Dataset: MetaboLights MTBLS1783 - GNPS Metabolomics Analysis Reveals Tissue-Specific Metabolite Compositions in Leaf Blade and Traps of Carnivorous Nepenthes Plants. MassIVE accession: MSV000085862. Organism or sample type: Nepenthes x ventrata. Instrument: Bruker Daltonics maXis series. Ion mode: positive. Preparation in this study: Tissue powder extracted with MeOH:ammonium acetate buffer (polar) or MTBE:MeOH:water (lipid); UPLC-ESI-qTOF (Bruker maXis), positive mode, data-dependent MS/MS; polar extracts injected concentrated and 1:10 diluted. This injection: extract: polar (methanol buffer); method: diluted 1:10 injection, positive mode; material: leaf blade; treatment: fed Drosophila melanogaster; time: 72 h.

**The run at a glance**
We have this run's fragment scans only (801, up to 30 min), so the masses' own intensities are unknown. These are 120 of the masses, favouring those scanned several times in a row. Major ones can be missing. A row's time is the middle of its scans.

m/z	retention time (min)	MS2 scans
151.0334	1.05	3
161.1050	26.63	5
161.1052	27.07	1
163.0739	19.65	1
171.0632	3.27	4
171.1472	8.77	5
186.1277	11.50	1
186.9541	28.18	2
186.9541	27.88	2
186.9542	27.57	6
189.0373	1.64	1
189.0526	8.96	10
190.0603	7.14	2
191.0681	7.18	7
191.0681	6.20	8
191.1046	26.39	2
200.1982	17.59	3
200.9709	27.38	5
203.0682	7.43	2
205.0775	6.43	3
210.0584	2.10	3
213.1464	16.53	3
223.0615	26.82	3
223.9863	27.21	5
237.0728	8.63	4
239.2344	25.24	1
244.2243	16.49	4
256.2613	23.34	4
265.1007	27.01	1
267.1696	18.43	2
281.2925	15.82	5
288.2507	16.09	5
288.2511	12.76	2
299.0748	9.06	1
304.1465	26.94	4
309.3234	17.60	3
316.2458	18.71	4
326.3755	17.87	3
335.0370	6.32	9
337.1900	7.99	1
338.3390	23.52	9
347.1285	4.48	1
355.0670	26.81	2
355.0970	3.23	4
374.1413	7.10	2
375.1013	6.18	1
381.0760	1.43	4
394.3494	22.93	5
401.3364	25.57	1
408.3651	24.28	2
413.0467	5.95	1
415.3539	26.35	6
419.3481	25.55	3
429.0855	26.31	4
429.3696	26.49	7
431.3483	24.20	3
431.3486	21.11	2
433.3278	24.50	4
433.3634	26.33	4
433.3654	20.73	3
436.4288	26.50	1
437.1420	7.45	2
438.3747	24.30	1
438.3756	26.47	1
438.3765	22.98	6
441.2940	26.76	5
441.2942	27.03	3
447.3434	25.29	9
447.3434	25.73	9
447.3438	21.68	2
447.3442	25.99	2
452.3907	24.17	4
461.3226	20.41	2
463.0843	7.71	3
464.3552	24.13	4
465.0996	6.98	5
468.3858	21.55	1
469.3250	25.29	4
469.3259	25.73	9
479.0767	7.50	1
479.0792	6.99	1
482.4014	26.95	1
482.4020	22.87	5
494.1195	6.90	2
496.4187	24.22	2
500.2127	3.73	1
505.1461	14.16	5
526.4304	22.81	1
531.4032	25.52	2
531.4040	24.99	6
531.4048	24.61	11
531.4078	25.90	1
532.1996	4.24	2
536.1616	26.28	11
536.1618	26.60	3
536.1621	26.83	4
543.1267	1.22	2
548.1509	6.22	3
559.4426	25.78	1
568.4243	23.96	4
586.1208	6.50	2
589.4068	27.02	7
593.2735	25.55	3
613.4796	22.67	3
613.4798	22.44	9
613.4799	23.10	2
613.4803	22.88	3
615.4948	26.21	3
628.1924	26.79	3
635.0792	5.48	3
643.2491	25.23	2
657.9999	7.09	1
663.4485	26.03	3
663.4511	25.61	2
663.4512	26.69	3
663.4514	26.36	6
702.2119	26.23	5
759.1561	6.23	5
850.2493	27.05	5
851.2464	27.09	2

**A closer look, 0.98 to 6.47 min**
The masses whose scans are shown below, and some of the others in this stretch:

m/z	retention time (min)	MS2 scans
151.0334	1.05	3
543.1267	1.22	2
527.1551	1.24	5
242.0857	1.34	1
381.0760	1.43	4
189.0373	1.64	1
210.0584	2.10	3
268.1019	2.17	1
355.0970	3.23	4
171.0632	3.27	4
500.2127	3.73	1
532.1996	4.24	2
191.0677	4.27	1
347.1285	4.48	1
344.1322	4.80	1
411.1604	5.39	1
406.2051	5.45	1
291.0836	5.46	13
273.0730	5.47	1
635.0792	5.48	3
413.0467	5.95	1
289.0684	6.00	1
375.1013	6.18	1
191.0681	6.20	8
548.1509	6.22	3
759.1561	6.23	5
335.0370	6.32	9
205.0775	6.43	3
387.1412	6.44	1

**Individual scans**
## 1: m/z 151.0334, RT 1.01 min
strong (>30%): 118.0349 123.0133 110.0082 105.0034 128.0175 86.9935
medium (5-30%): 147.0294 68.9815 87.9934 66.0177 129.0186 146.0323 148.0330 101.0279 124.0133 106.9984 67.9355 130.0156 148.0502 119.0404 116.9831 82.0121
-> Reads as magnesium adduct ion (MgC5H7N2O2+).

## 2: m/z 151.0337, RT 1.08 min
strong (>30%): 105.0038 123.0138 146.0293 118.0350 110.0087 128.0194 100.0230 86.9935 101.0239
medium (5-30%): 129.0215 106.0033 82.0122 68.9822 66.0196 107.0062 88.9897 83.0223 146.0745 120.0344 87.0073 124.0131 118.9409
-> Reads as magnesium adduct ion (MgC5H7N2O2+). A better scan would help confirm this.

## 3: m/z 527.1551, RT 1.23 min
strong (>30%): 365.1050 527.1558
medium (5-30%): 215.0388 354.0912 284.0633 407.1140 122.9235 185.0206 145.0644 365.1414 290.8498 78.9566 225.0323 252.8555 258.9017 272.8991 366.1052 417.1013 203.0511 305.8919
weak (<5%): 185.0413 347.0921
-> Likely formula C18H32O16 ([M+Na]+, ion C18H32NaO16+).
Fragment ions: m/z 527.1558 C18H32NaO16+ (precursor); m/z 407.1140 C14H24NaO12+; m/z 365.1050 C12H22NaO11+; m/z 354.0912 C16H18O9+•; m/z 347.0921 C12H20NaO10+; m/z 215.0388 C5H11O9+; m/z 203.0511 C6H12NaO6+; m/z 185.0413 C6H10NaO5+; m/z 145.0644 C10H9O+

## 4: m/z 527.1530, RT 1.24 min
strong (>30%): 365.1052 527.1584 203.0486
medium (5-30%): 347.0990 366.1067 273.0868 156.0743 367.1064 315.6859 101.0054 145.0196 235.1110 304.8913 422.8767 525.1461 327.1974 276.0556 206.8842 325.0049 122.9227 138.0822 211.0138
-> Best ion formula, uncertain: C18H32NaO16+. Likely class: Organooxygen compounds.
Fragment ions: m/z 527.1584 C18H32NaO16+ (precursor); m/z 367.1064 C10H23O14+; m/z 365.1052 C12H22NaO11+; m/z 235.1110 C17H15O+

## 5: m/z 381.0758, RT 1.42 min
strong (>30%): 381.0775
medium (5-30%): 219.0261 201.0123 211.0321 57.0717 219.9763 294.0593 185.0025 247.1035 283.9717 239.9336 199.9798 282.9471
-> Best ion formula, uncertain: C15H18NaO10+. A better scan would help confirm this.

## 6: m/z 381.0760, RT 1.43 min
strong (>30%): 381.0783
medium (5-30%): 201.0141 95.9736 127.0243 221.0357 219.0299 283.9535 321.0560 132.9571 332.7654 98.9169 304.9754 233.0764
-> Best ion formula, uncertain: C15H18NaO10+. A better scan would help confirm this.

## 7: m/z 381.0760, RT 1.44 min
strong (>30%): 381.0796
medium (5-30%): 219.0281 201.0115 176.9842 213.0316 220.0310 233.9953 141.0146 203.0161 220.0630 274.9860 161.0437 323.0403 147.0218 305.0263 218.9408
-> Best ion formula, uncertain: C15H18NaO10+. A better scan would help confirm this.

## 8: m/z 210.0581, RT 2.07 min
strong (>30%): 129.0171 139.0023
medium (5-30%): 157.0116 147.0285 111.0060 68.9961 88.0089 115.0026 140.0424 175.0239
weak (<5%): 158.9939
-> Likely Citric acid, O=C(O)CC(O)(CC(=O)O)C(=O)O (C6H8O7, [M+NH4]+). Likely class: Carboxylic acids and derivatives.
Structure candidates for C6H8O7 [M+NH4]+, most likely first: Citric acid, O=C(O)CC(O)(CC(=O)O)C(=O)O (0.83); other (0.17)
Fragment ions: m/z 175.0239 C6H7O6+; m/z 157.0116 C6H5O5+; m/z 147.0285 C5H7O5+; m/z 129.0171 C5H5O4+; m/z 115.0026 C4H3O4+; m/z 68.9961 C3HO2+

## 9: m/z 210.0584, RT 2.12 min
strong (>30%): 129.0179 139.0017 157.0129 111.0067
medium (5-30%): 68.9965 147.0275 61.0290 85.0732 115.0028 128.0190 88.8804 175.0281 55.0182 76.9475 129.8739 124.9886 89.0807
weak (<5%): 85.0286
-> Likely Citric acid, O=C(O)CC(O)(CC(=O)O)C(=O)O (C6H8O7, [M+NH4]+). Likely class: Carboxylic acids and derivatives.
Structure candidates for C6H8O7 [M+NH4]+, most likely first: Citric acid, O=C(O)CC(O)(CC(=O)O)C(=O)O (0.81); other (0.19)
Fragment ions: m/z 157.0129 C6H5O5+; m/z 147.0275 C5H7O5+; m/z 129.0179 C5H5O4+; m/z 115.0028 C4H3O4+; m/z 111.0067 C5H3O3+; m/z 85.0286 C4H5O2+; m/z 68.9965 C3HO2+; m/z 61.0290 C2H5O2+; m/z 55.0182 C3H3O+

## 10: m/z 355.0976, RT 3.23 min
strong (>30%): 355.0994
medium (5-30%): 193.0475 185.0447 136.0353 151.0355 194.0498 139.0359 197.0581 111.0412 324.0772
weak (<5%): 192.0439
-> Likely formula C14H20O9 ([M+Na]+, ion C14H20NaO9+). Likely class: Organooxygen compounds. A better scan would help confirm this.
Structure candidates for C14H20O9 [M+Na]+, most likely first: Koaburaside, COc1cc(OC2OC(CO)C(O)C(O)C2O)cc(OC)c1O (0.13); Leonuriside A, COc1cc(O)cc(OC)c1OC1OC(CO)C(O)C(O)C1O (0.07); COc1ccc(O)c(OC2OC(CO)C(O)C(O)C2O)c1OC (0.03); other (0.77)
Fragment ions: m/z 355.0994 C14H20NaO9+ (precursor); m/z 193.0475 C8H10NaO4+; m/z 185.0447 C8H9O5+; m/z 151.0355 C6H8NaO3+; m/z 139.0359 C5H8NaO3+; m/z 111.0412 C4H8NaO2+

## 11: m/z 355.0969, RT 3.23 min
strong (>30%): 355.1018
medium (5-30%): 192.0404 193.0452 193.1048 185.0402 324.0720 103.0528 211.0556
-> [M+Na]+ of C14H20O9; a weak lead is Leonuriside A, COc1cc(O)cc(OC)c1OC1OC(CO)C(O)C(O)C1O or something close to it. Likely class: Organooxygen compounds.
Structure candidates for C14H20O9 [M+Na]+, most likely first: Leonuriside A, COc1cc(O)cc(OC)c1OC1OC(CO)C(O)C(O)C1O (0.16); Koaburaside, COc1cc(OC2OC(CO)C(O)C(O)C2O)cc(OC)c1O (0.10); other (0.74)
Fragment ions: m/z 355.1018 C14H20NaO9+ (precursor); m/z 211.0556 C8H12NaO5+; m/z 193.0452 C8H10NaO4+; m/z 185.0402 C6H10NaO5+

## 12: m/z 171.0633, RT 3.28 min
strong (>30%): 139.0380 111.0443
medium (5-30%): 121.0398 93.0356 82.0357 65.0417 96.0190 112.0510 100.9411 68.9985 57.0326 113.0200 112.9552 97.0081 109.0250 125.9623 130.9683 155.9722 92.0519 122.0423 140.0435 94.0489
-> Likely formula C8H10O4 ([M+H]+, ion C8H11O4+). A better scan would help confirm this.
Fragment ions: m/z 139.0380 C7H7O3+; m/z 111.0443 C6H7O2+; m/z 57.0326 C3H5O+

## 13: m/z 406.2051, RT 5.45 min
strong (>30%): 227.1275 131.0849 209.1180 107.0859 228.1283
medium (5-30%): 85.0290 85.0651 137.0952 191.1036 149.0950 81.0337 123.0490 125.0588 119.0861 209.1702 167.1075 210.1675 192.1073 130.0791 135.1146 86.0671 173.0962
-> Likely 12:4+3O fatty acyl hexoside, O=C(O)CC1CCC(=O)C1CC=CCCOC1OC(CO)C(O)C(O)C1O or a close isomer (C18H28O9, [M+NH4]+). Likely class: Fatty Acyls.
Structure candidates for C18H28O9 [M+NH4]+, most likely first: 12:4+3O fatty acyl hexoside, O=C(O)CC1CCC(=O)C1CC=CCCOC1OC(CO)C(O)C(O)C1O (0.36); O=C(O)CC1CCC(=O)C1CC=CCCOC1C(CO)OC(O)C(O)C1O (0.13); O=C(O)CC1CCC(=O)C1CC=CCCOCC1OC(O)C(O)C(O)C1O (0.05); O=C(O)CC1CCC(=O)C1CC=CCCOC1(O)C(CO)OCC(O)C1O (0.05); beta-Glucopyranosyl-11-hydroxyjasmonic acid, CC(C=CCC1C(=O)CCC1CC(=O)O)OC1OC(CO)C(O)C(O)C1O (0.04); other (0.37)
Fragment ions: m/z 227.1275 C12H19O4+; m/z 209.1180 C12H17O3+; m/z 173.0962 C12H13O+; m/z 167.1075 C10H15O2+; m/z 149.0950 C10H13O+; m/z 137.0952 C9H13O+; m/z 131.0849 C10H11+; m/z 125.0588 C7H9O2+; m/z 119.0861 C9H11+; m/z 107.0859 C8H11+; m/z 85.0651 C5H9O+; m/z 85.0290 C4H5O2+; m/z 81.0337 C5H5O+

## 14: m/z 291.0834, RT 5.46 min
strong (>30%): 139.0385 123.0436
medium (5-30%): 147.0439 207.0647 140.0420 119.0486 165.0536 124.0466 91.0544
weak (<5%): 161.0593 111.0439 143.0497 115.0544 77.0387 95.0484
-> Likely epicatechin, Oc1cc(O)c2c(c1)OC(c1ccc(O)c(O)c1)C(O)C2 (C15H14O6, [M+H]+). Likely class: Flavonoids.
Structure candidates for C15H14O6 [M+H]+, most likely first: epicatechin, Oc1cc(O)c2c(c1)OC(c1ccc(O)c(O)c1)C(O)C2 (0.83); other (0.17)
Fragment ions: m/z 207.0647 C11H11O4+; m/z 165.0536 C9H9O3+; m/z 161.0593 C10H9O2+; m/z 147.0439 C9H7O2+; m/z 139.0385 C7H7O3+; m/z 123.0436 C7H7O2+; m/z 119.0486 C8H7O+; m/z 111.0439 C6H7O2+; m/z 91.0544 C7H7+ benzyl/tropylium

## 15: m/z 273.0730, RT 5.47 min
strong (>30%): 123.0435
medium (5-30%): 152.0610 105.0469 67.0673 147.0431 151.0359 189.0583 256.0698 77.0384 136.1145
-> Best ion formula, uncertain: C15H13O5+. A better scan would help confirm this.
Fragment ions: m/z 152.0610 C12H8+•; m/z 147.0431 C9H7O2+; m/z 123.0435 C7H7O2+; m/z 77.0384 C6H5+

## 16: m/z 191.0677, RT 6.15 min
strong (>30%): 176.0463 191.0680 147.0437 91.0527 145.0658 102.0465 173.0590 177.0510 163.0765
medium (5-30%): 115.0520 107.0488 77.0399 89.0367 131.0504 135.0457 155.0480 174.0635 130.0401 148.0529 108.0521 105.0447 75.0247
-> Best ion formula, uncertain: C9H12NaO3+. A better scan would help confirm this.

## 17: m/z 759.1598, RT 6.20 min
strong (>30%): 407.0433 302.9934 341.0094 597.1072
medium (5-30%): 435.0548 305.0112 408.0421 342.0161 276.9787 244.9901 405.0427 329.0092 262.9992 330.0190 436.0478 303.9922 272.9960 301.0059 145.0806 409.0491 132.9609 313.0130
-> Mass differences fit C6H10O5 to 597.1072, C12H20O10 to 435.0548. No confident formula. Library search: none.

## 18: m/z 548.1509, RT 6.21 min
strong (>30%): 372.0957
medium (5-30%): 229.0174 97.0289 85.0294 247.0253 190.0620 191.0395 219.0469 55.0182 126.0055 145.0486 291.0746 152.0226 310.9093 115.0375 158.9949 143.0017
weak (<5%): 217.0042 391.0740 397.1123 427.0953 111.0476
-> Small ions: 97.0289 C5H5O2+, 85.0294 C4H5O2+, 55.0182 C3H3O+. No confident formula. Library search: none.

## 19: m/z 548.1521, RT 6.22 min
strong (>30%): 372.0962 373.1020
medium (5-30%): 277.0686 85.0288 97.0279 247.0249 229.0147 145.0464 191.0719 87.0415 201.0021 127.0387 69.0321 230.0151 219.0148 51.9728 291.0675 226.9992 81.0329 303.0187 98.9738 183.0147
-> Small ions: 85.0288 C4H5O2+. No confident formula. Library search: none.

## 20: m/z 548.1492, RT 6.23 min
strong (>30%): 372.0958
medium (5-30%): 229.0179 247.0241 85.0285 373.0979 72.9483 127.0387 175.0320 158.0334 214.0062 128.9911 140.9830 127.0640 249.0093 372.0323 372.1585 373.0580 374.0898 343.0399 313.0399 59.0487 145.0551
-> Small ions: 85.0285 C4H5O2+, 59.0487 C3H7O+. No confident formula. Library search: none.

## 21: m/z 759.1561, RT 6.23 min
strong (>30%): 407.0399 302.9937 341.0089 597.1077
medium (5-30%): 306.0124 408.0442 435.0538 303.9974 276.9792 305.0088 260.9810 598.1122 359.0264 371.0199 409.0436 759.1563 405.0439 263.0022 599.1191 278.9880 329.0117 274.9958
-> Mass differences fit C6H10O5 to 597.1077, C12H20O10 to 435.0538. No confident formula. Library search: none.

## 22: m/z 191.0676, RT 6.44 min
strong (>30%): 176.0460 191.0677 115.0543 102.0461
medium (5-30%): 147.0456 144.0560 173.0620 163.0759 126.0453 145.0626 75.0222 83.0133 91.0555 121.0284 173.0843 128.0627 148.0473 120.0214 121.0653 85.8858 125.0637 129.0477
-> Mass differences fit CH2O2 to 145.0626. Small ions: 121.0653 C8H9O+, 83.0133 C4H3O2+. No confident formula. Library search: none.

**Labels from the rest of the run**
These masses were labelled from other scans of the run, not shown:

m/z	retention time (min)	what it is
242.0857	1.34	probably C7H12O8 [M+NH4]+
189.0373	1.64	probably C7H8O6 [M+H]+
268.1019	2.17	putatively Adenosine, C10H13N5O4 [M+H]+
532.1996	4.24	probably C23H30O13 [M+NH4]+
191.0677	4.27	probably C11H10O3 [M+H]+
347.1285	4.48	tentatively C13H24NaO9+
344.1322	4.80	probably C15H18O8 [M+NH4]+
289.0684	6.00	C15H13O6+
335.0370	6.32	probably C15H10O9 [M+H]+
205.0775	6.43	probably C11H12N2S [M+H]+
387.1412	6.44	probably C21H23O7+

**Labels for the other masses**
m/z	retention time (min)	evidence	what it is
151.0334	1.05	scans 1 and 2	probably a magnesium adduct ion
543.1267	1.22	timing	probably [M+K]+ of the molecule that gives 527.1551 (C18H32O16)
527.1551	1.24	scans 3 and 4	probably C18H32O16 [M+Na]+
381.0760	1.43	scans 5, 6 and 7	tentatively C15H18NaO10+
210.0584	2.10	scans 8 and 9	likely Citric acid, C6H8O7 [M+NH4]+
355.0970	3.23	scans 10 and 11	tentatively Leonuriside A or an isomer, C14H20O9 [M+Na]+
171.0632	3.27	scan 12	probably C8H10O4 [M+H]+
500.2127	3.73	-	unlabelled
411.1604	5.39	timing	probably [M+Na]+ of the molecule that gives 406.2051 (likely 12:4+3O fatty acyl hexoside or an isomer)
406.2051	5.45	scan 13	likely 12:4+3O fatty acyl hexoside or an isomer, C18H28O9 [M+NH4]+
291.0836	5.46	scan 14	likely epicatechin, C15H14O6 [M+H]+
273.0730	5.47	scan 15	tentatively C15H13O5+
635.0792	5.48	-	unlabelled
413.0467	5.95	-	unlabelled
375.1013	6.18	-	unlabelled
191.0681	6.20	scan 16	tentatively C9H12NaO3+
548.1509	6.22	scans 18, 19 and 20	unlabelled
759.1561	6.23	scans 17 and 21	unlabelled

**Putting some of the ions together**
- At 1.24 min, 2 masses probably come from one molecule, C18H32O16: 527.1551 [M+Na]+ and 543.1267 [M+K]+.
- At 5.45 min, 2 masses probably come from one molecule, likely 12:4+3O fatty acyl hexoside or an isomer (C18H28O9): 406.2051 [M+NH4]+ and 411.1604 [M+Na]+.